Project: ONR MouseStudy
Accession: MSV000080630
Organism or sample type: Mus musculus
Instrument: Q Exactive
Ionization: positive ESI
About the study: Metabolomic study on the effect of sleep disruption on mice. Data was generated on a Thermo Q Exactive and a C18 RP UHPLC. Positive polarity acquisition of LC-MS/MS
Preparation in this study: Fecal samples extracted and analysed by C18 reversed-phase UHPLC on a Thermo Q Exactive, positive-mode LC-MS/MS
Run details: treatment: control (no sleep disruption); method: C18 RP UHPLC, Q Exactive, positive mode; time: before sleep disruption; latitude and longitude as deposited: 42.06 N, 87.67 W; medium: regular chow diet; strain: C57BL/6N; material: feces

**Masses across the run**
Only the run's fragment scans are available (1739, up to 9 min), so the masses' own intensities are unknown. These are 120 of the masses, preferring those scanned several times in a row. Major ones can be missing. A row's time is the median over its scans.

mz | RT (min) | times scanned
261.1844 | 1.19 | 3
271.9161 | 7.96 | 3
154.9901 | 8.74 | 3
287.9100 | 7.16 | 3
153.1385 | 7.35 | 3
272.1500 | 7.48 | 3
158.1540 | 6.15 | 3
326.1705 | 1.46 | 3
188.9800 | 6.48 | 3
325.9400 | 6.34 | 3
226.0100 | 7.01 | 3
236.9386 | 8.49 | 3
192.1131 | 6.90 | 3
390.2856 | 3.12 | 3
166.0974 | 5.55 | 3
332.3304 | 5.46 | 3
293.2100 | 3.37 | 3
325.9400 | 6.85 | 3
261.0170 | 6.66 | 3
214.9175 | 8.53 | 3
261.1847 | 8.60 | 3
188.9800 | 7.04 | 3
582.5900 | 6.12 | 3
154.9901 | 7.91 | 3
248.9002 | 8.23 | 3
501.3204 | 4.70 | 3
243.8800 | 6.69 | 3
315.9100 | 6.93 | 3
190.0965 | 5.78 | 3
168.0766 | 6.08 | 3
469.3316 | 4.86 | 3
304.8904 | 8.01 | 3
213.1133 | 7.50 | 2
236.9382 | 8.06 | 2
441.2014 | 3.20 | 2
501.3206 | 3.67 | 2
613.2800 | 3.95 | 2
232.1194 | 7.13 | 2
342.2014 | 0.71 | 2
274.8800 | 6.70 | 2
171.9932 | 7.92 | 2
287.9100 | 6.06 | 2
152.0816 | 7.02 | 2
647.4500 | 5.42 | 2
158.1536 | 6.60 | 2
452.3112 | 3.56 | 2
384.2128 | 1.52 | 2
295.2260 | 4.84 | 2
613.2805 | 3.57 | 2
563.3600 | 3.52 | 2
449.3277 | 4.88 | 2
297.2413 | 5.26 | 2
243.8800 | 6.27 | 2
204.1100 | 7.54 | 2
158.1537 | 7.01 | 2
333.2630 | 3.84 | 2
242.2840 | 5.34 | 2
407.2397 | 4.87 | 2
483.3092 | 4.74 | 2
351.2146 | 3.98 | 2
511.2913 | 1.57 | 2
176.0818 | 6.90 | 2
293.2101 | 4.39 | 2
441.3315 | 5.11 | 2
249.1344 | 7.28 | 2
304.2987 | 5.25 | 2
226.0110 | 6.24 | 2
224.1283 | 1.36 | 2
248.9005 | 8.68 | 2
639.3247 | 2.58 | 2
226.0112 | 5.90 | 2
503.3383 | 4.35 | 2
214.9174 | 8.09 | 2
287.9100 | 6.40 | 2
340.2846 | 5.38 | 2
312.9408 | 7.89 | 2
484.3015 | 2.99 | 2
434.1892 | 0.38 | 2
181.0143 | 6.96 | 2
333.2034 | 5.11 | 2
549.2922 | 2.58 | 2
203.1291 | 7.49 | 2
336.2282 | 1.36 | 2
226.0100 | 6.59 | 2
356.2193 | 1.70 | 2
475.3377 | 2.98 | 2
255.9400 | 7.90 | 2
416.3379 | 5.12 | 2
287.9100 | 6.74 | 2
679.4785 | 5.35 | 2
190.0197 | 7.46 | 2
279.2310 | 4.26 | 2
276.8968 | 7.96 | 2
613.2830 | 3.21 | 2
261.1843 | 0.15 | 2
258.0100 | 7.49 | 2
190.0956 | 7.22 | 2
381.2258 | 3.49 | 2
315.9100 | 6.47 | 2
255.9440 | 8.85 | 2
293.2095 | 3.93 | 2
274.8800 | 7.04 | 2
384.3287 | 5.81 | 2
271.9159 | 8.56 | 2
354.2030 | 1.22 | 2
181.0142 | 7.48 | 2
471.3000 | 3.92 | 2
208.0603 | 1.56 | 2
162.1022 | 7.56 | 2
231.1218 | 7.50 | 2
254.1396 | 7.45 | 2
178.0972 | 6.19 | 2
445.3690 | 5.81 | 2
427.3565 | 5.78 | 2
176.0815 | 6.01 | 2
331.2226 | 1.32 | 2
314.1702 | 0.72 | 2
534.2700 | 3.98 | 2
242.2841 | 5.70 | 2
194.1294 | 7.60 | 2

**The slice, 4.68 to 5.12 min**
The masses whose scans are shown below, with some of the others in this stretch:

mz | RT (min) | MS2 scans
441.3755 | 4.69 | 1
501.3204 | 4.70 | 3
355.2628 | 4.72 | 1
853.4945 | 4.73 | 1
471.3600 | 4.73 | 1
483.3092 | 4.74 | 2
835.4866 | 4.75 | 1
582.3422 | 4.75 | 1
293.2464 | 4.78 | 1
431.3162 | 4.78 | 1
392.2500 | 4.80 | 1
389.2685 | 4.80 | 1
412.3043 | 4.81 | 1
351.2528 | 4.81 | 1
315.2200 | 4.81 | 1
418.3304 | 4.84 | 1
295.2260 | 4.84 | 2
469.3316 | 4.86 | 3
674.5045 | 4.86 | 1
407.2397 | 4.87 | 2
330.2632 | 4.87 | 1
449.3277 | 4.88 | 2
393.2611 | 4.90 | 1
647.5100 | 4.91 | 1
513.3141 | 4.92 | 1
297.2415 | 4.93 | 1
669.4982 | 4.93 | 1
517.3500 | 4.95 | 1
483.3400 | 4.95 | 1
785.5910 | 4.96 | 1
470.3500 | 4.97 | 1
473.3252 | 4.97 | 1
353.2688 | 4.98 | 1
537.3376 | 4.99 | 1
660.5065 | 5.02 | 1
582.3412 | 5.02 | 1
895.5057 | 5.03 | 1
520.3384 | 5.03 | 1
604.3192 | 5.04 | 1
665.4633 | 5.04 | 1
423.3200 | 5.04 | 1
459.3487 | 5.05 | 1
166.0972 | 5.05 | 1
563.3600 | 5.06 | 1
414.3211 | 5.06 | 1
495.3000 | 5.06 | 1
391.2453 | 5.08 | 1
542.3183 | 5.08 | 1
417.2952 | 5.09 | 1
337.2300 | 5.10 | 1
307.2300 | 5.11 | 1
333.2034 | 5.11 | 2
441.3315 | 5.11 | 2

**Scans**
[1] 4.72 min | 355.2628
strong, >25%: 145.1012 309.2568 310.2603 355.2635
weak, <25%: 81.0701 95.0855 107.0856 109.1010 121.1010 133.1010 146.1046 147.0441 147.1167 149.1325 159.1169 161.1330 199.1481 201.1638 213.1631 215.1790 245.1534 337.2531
Likely 12-Ketolithocholic acid, CC(CCC(=O)O)C1CCC2C3CCC4CC(O)CCC4(C)C3CC(=O)C12C (C24H38O4, [M+H-2H2O]+). Likely class: Steroids and steroid derivatives.
Peak formulas, by exact mass:
- 81.0701: C6H9+
- 95.0855: C7H11+
- 107.0856: C8H11+
- 109.1010: C8H13+
- 121.1010: C9H13+
- 133.1010: C10H13+
- 145.1012: C11H13+
- 147.0441: C9H7O2+
- 147.1167: C11H15+
- 149.1325: C11H17+
- 159.1169: C12H15+
- 161.1330: C12H17+
- 199.1481: C15H19+
- 201.1638: C15H21+
- 213.1631: C16H21+
- 215.1790: C16H23+
- 245.1534: C16H21O2+
- 309.2568: C23H33+
- 337.2531: C24H33O+
- 355.2635: precursor
Structure candidates for C24H38O4 [M+H-2H2O]+, most likely first:
- 12-Ketolithocholic acid, CC(CCC(=O)O)C1CCC2C3CCC4CC(O)CCC4(C)C3CC(=O)C12C (0.71)
- none of these (0.29)

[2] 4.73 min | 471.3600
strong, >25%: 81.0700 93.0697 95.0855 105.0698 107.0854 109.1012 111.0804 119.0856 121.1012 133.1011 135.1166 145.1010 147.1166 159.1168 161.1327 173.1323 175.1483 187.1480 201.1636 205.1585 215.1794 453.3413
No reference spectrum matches. Ranked ion formulas (unconfirmed): C34H47O+, score 0.37. Low-mass fragments fit 173.1323 C13H17+, 161.1327 C12H17+, 159.1168 C12H15+, 147.1166 C11H15+, 145.1010 C11H13+, 135.1166 C10H15+, 133.1011 C10H13+, 121.1012 C9H13+, 119.0856 C9H11+, 109.1012 C8H13+, 107.0854 C8H11+, 105.0698 C8H9+, 95.0855 C7H11+, 93.0697 C7H9+, 81.0700 C6H9+.

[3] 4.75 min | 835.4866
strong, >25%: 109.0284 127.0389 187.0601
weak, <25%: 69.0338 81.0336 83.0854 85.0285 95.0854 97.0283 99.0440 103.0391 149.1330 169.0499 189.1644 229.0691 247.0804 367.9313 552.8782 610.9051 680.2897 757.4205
C45H71O14+; most likely C45H70O14 as [M+H]+. No structure assigned.
Peak formulas, by exact mass:
- 69.0338: C4H5O+
- 81.0336: C5H5O+
- 83.0854: C6H11+
- 85.0285: C4H5O2+
- 95.0854: C7H11+
- 97.0283: C5H5O2+
- 99.0440: C5H7O2+
- 103.0391: C4H7O3+
- 109.0284: C6H5O2+
- 127.0389: C6H7O3+
- 169.0499: C8H9O4+
- 187.0601: C8H11O5+
- 229.0691: C10H13O6+
- 247.0804: C10H15O7+
- 757.4205: C42H61O12+

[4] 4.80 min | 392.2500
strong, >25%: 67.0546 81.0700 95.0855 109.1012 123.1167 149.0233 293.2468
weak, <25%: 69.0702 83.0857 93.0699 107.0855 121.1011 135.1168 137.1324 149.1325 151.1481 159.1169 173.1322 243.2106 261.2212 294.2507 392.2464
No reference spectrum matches. No formula scored well. Low-mass fragments fit 173.1322 C13H17+, 159.1169 C12H15+, 151.1481 C11H19+, 149.1325 C11H17+, 137.1324 C10H17+, 135.1168 C10H15+, 123.1167 C9H15+, 121.1011 C9H13+, 109.1012 C8H13+, 107.0855 C8H11+, 95.0855 C7H11+, 93.0699 C7H9+, 83.0857 C6H11+, 81.0700 C6H9+, 69.0702 C5H9+, 67.0546 C5H7+.

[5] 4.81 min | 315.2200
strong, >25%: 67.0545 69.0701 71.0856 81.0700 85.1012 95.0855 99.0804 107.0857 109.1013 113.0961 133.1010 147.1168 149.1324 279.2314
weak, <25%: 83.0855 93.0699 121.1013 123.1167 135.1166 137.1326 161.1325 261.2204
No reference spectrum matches. No formula scored well. Low-mass fragments fit 149.1324 C11H17+, 137.1326 C10H17+, 135.1166 C10H15+, 123.1167 C9H15+, 121.1013 C9H13+, 109.1013 C8H13+, 107.0857 C8H11+, 95.0855 C7H11+, 93.0699 C7H9+, 85.1012 C6H13+, 83.0855 C6H11+, 81.0700 C6H9+, 71.0856 C5H11+, 69.0701 C5H9+, 67.0545 C5H7+.

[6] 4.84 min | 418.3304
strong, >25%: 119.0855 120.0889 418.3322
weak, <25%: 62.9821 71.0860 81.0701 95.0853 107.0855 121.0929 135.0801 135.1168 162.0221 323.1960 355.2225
Ion formula probably C26H44NO3+.

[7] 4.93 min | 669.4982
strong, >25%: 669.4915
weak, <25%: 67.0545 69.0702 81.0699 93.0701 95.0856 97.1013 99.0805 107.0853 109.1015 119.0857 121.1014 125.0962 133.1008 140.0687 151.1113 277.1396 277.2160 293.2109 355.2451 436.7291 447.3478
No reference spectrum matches. No formula scored well. Low-mass fragments fit 133.1008 C10H13+, 121.1014 C9H13+, 119.0857 C9H11+, 109.1015 C8H13+, 107.0853 C8H11+, 97.1013 C7H13+, 95.0856 C7H11+, 93.0701 C7H9+, 81.0699 C6H9+, 69.0702 C5H9+, 67.0545 C5H7+.

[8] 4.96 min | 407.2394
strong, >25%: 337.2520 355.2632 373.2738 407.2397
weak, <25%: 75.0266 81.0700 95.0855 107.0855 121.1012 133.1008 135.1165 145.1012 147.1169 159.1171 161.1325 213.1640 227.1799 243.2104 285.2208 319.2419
Ion formula probably C21H36NaO6+. This scan alone may not settle the call. Some main peaks are unassigned, so the spectrum may be mixed.

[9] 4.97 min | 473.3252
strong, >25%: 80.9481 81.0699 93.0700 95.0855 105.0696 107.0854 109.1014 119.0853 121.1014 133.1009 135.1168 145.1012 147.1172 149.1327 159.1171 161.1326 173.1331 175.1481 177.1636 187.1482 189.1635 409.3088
Ion formula probably C29H45O5+.
Peak formulas, by exact mass:
- 81.0699: C6H9+
- 93.0700: C7H9+
- 95.0855: C7H11+
- 105.0696: C8H9+
- 107.0854: C8H11+
- 109.1014: C8H13+
- 119.0853: C9H11+
- 121.1014: C9H13+
- 133.1009: C10H13+
- 135.1168: C10H15+
- 145.1012: C11H13+
- 147.1172: C11H15+
- 149.1327: C11H17+
- 159.1171: C12H15+
- 161.1326: C12H17+
- 173.1331: C13H17+
- 175.1481: C13H19+
- 177.1636: C13H21+
- 187.1482: C14H19+
- 189.1635: C14H21+
- 409.3088: C28H41O2+

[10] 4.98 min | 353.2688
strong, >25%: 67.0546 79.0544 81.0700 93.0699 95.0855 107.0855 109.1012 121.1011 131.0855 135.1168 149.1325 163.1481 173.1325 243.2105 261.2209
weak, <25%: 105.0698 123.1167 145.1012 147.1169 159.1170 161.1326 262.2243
A weak lead: MG 18:3, C21H36O4, [M+H]+.
Peak formulas, by exact mass:
- 67.0546: C5H7+
- 79.0544: C6H7+
- 81.0700: C6H9+
- 93.0699: C7H9+
- 95.0855: C7H11+
- 105.0698: C8H9+
- 107.0855: C8H11+
- 109.1012: C8H13+
- 121.1011: C9H13+
- 123.1167: C9H15+
- 131.0855: C10H11+
- 135.1168: C10H15+
- 145.1012: C11H13+
- 147.1169: C11H15+
- 149.1325: C11H17+
- 159.1170: C12H15+
- 161.1326: C12H17+
- 163.1481: C12H19+
- 173.1325: C13H17+
- 243.2105: C18H27+
- 261.2209: C18H29O+

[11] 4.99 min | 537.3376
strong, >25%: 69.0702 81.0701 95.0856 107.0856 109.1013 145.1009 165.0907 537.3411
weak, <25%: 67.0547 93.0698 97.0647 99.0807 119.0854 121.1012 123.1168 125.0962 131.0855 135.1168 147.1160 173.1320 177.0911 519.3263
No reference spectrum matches. Ranked ion formulas (unconfirmed): C25H49N2O10+, score 0.42; C37H45O3+, score 0.39; C29H49N2O5S+, score 0.11. Mass differences fit H2O to 519.3263. Low-mass fragments fit 173.1320 C13H17+, 145.1009 C11H13+, 135.1168 C10H15+, 131.0855 C10H11+, 123.1168 C9H15+, 121.1012 C9H13+, 119.0854 C9H11+, 109.1013 C8H13+, 107.0856 C8H11+, 95.0856 C7H11+, 93.0698 C7H9+, 81.0701 C6H9+, 69.0702 C5H9+, 67.0547 C5H7+.

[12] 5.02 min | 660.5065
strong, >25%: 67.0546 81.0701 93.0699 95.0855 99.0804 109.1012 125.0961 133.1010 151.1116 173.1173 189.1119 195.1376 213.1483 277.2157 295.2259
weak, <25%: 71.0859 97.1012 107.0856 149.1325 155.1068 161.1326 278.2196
Ion formula probably C36H70NO9+. Another ion of the same compound would help confirm this.
Peak formulas, by exact mass:
- 67.0546: C5H7+
- 71.0859: C5H11+
- 81.0701: C6H9+
- 93.0699: C7H9+
- 95.0855: C7H11+
- 97.1012: C7H13+
- 99.0804: C6H11O+
- 107.0856: C8H11+
- 109.1012: C8H13+
- 125.0961: C8H13O+
- 133.1010: C10H13+
- 149.1325: C11H17+
- 151.1116: C10H15O+
- 155.1068: C9H15O2+
- 161.1326: C12H17+
- 173.1173: C9H17O3+
- 189.1119: C9H17O4+
- 195.1376: C12H19O2+
- 213.1483: C12H21O3+
- 277.2157: C18H29O2+
- 295.2259: C18H31O3+

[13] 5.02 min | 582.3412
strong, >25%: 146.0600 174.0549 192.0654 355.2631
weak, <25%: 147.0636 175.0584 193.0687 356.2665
C34H48NO7+; most likely C34H47NO7 as [M+H]+. No structure assigned. Likely class: Steroids and steroid derivatives. This scan alone may not settle the call.
Peak formulas, by exact mass:
- 146.0600: C9H8NO+
- 174.0549: C10H8NO2+
- 192.0654: C10H10NO3+
- 355.2631: C24H35O2+
Structure candidates for C34H47NO7 [M+H]+, most likely first:
- CC(CCC(=O)O)C1CCC2C3C(O)CC4CC(OC(=O)CC5C(=O)Nc6ccccc65)CCC4(C)C3CC(O)C12C (in silico) (0.15)
- none of these (0.85)

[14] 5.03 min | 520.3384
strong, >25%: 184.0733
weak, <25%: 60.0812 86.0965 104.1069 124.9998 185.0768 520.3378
lysophosphatidylcholine; LPC 18:2; C26H50NO7P; [M+H]+. Double-bond position and branching are not determined.
Peak formulas, by exact mass:
- 86.0965: C5H12N+
- 104.1069: C5H14NO+
- 124.9998: C2H6O4P+
- 184.0733: C5H15NO4P+
- 520.3378: precursor

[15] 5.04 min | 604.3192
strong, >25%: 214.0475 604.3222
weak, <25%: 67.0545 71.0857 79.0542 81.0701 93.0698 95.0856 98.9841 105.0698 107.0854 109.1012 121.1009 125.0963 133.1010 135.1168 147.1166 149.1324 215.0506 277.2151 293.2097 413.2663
Appears at about the same time as scan 13, and the two masses fit one molecule, C34H47NO7, as [M+H]+ there and [M+Na]+ here. That would make the ion C34H47NNaO7+.
Peak formulas, by exact mass:
- 67.0545: C5H7+
- 71.0857: C5H11+
- 79.0542: C6H7+
- 81.0701: C6H9+
- 93.0698: C7H9+
- 95.0856: C7H11+
- 105.0698: C8H9+
- 107.0854: C8H11+
- 109.1012: C8H13+
- 121.1009: C9H13+
- 125.0963: C8H13O+
- 133.1010: C10H13+
- 135.1168: C10H15+
- 147.1166: C11H15+
- 149.1324: C11H17+
- 214.0475: C10H9NNaO3+
- 604.3222: precursor
Structure candidates for C34H47NO7 [M+Na]+, most likely first:
- CC(CCC(=O)O)C1CCC2C3C(O)CC4CC(OC(=O)CC5C(=O)Nc6ccccc65)CCC4(C)C3CC(O)C12C (in silico) (0.12)
- none of these (0.88)

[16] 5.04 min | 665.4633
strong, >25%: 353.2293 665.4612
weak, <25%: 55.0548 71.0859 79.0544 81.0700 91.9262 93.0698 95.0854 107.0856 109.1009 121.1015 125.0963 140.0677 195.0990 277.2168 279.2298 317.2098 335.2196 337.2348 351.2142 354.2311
C36H66NaO9+; most likely C36H66O9 as [M+Na]+. No structure assigned.
Peak formulas, by exact mass:
- 55.0548: C4H7+
- 71.0859: C5H11+
- 79.0544: C6H7+
- 81.0700: C6H9+
- 93.0698: C7H9+
- 95.0854: C7H11+
- 107.0856: C8H11+
- 109.1009: C8H13+
- 121.1015: C9H13+
- 125.0963: C8H13O+
- 195.0990: C9H16NaO3+
- 277.2168: C18H29O2+
- 353.2293: C18H34NaO5+
- 665.4612: precursor

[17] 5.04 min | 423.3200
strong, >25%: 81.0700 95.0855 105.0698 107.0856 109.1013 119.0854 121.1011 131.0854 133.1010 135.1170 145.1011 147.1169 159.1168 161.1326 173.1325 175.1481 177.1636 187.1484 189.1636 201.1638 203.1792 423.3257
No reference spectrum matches. Ranked ion formulas (unconfirmed): C24H43N2O4+, score 0.35. Low-mass fragments fit 173.1325 C13H17+, 161.1326 C12H17+, 159.1168 C12H15+, 147.1169 C11H15+, 145.1011 C11H13+, 135.1170 C10H15+, 133.1010 C10H13+, 131.0854 C10H11+, 121.1011 C9H13+, 119.0854 C9H11+, 109.1013 C8H13+, 107.0856 C8H11+, 105.0698 C8H9+, 95.0855 C7H11+, 81.0700 C6H9+.

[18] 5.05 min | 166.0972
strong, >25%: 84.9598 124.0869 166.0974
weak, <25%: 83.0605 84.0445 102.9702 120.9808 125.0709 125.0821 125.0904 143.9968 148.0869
C8H12N3O+; most likely C8H11N3O as [M+H]+. No structure assigned.
Peak formulas, by exact mass:
- 83.0605: C4H7N2+
- 124.0869: C6H10N3+
- 125.0709: C6H9N2O+
- 148.0869: C8H10N3+
- 166.0974: precursor
Structure candidates for C8H11N3O [M+H]+, most likely first:
- N-(2,4-diaminophenyl)acetamide, CC(=O)Nc1ccc(N)cc1N (0.08)
- CC(=O)Nc1cnc(C)nc1C (in silico) (0.05)
- N-(2,5-dimethylpyrimidin-4-yl)acetamide, CC(=O)Nc1nc(C)ncc1C (in silico) (0.03)
- none of these (0.84)

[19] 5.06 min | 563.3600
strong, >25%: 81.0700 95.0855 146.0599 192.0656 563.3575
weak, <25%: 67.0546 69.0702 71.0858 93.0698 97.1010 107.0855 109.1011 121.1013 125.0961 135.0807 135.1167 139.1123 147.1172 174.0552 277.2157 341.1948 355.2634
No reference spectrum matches. No formula scored well. Low-mass fragments fit 147.1172 C11H15+, 139.1123 C9H15O+, 135.1167 C10H15+, 121.1013 C9H13+, 109.1011 C8H13+, 107.0855 C8H11+, 97.1010 C7H13+, 95.0855 C7H11+, 93.0698 C7H9+, 81.0700 C6H9+, 71.0858 C5H11+, 69.0702 C5H9+, 67.0546 C5H7+.

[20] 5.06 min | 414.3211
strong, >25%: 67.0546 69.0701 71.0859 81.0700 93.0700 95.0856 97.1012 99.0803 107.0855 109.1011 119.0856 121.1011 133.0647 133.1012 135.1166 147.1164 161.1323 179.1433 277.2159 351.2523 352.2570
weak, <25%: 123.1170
C23H44NO5+; most likely C23H40O5 as [M+NH4]+. No structure assigned.
Peak formulas, by exact mass:
- 67.0546: C5H7+
- 69.0701: C5H9+
- 71.0859: C5H11+
- 81.0700: C6H9+
- 93.0700: C7H9+
- 95.0856: C7H11+
- 97.1012: C7H13+
- 99.0803: C6H11O+
- 107.0855: C8H11+
- 109.1011: C8H13+
- 119.0856: C9H11+
- 121.1011: C9H13+
- 123.1170: C9H15+
- 133.0647: C9H9O+
- 133.1012: C10H13+
- 135.1166: C10H15+
- 147.1164: C11H15+
- 161.1323: C12H17+
- 179.1433: C12H19O+
- 351.2523: C21H35O4+

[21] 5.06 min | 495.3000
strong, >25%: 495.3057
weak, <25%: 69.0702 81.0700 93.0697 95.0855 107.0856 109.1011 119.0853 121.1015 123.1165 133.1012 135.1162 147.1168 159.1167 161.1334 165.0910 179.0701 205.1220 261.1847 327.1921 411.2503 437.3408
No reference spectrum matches. No formula scored well. Low-mass fragments fit 161.1334 C12H17+, 159.1167 C12H15+, 147.1168 C11H15+, 135.1162 C10H15+, 133.1012 C10H13+, 123.1165 C9H15+, 121.1015 C9H13+, 119.0853 C9H11+, 109.1011 C8H13+, 107.0856 C8H11+, 95.0855 C7H11+, 93.0697 C7H9+, 81.0700 C6H9+, 69.0702 C5H9+.

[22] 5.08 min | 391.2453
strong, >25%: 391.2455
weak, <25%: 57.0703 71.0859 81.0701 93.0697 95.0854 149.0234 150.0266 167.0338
Ion formula probably C23H35O5+. This scan alone may not settle the call.
Peak formulas, by exact mass:
- 57.0703: C4H9+
- 71.0859: C5H11+
- 81.0701: C6H9+
- 95.0854: C7H11+
- 149.0234: C8H5O3+
- 167.0338: C8H7O4+
- 391.2455: precursor

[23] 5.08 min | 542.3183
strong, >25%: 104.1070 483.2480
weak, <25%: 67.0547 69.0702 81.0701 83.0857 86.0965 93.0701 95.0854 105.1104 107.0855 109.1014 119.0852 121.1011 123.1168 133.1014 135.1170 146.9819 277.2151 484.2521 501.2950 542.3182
Appears at about the same time as scan 14, and the two masses fit one molecule, C26H50NO7P, as [M+H]+ there and [M+Na]+ here. So this ion is probably C26H50NNaO7P+.
Peak formulas, by exact mass:
- 67.0547: C5H7+
- 69.0702: C5H9+
- 81.0701: C6H9+
- 83.0857: C6H11+
- 86.0965: C5H12N+
- 93.0701: C7H9+
- 95.0854: C7H11+
- 104.1070: C5H14NO+
- 107.0855: C8H11+
- 109.1014: C8H13+
- 119.0852: C9H11+
- 121.1011: C9H13+
- 123.1168: C9H15+
- 133.1014: C10H13+
- 135.1170: C10H15+
- 146.9819: C2H5NaO4P+
- 483.2480: C23H41NaO7P+
- 542.3182: precursor

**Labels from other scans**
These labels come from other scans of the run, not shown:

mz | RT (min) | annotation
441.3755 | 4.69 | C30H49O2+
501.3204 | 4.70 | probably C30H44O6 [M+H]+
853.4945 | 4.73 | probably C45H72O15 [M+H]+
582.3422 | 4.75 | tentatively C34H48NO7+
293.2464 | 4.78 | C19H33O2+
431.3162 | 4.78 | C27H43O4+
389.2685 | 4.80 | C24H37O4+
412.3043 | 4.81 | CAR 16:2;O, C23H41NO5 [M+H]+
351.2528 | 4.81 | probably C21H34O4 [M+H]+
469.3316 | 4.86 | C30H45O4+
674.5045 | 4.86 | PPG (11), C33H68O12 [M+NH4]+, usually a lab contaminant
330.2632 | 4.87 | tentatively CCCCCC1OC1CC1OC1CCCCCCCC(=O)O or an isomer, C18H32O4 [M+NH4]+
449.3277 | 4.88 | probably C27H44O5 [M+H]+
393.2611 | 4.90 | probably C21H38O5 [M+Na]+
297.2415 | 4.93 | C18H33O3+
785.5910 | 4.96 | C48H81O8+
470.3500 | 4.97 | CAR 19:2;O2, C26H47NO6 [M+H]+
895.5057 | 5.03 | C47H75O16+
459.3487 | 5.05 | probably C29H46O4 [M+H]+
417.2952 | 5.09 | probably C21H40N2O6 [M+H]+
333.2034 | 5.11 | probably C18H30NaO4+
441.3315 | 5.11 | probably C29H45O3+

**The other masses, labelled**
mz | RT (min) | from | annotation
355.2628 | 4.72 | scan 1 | likely 12-Ketolithocholic acid, C24H38O4 [M+H-2H2O]+
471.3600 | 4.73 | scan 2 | not assigned
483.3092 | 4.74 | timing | probably [M+H-H2O]+ of the molecule that gives 501.3204 (C30H44O6)
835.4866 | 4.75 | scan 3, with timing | probably [M+H-H2O]+ of the molecule that gives 853.4945 (C45H72O15)
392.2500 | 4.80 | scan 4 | not assigned
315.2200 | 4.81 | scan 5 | not assigned
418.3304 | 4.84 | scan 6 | tentatively C26H44NO3+
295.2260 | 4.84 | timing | probably [M+H-H2O]+ of the molecule that gives 330.2632 (tentatively CCCCCC1OC1CC1OC1CCCCCCCC(=O)O or an isomer)
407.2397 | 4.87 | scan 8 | tentatively C21H36NaO6+ (the spectrum may be mixed)
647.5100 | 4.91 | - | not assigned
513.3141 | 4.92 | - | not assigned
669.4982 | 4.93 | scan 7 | not assigned
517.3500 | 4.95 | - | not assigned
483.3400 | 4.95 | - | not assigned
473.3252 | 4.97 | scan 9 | tentatively C29H45O5+
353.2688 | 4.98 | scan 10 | tentatively MG 18:3, C21H36O4 [M+H]+
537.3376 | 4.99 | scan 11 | not assigned
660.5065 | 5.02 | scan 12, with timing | probably [M+NH4]+ of the molecule that gives 665.4633 (C36H66O9)
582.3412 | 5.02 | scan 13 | probably C34H47NO7 [M+H]+
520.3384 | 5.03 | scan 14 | LPC 18:2, C26H50NO7P [M+H]+
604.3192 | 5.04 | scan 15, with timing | probably [M+Na]+ of the molecule that gives 582.3412 (C34H47NO7)
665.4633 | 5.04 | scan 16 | probably C36H66O9 [M+Na]+
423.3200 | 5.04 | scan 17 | not assigned
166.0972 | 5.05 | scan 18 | probably C8H11N3O [M+H]+
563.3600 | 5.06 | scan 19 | not assigned
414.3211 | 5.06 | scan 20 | probably C23H40O5 [M+NH4]+
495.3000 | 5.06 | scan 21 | not assigned
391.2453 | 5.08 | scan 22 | tentatively C23H35O5+
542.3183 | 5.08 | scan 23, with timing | probably [M+Na]+ of the molecule that gives 520.3384 (LPC 18:2)
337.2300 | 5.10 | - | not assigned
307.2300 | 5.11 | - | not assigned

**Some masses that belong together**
- At 4.70 min, 2 masses probably come from one molecule, C30H44O6: 501.3204 [M+H]+ and 483.3092 [M+H-H2O]+.
- At 4.73 min, 2 masses probably come from one molecule, C45H72O15: 853.4945 [M+H]+ and 835.4866 [M+H-H2O]+.
- At 4.87 min, 2 masses probably come from one molecule, tentatively CCCCCC1OC1CC1OC1CCCCCCCC(=O)O or an isomer (C18H32O4): 330.2632 [M+NH4]+ and 295.2260 [M+H-H2O]+.
- At 5.02 min, 2 masses probably come from one molecule, C34H47NO7: 582.3412 [M+H]+ and 604.3192 [M+Na]+.
- At 5.03 min, 2 masses probably come from one molecule, LPC 18:2 (C26H50NO7P): 520.3384 [M+H]+ and 542.3183 [M+Na]+.
- At 5.04 min, 2 masses probably come from one molecule, C36H66O9: 665.4633 [M+Na]+ and 660.5065 [M+NH4]+.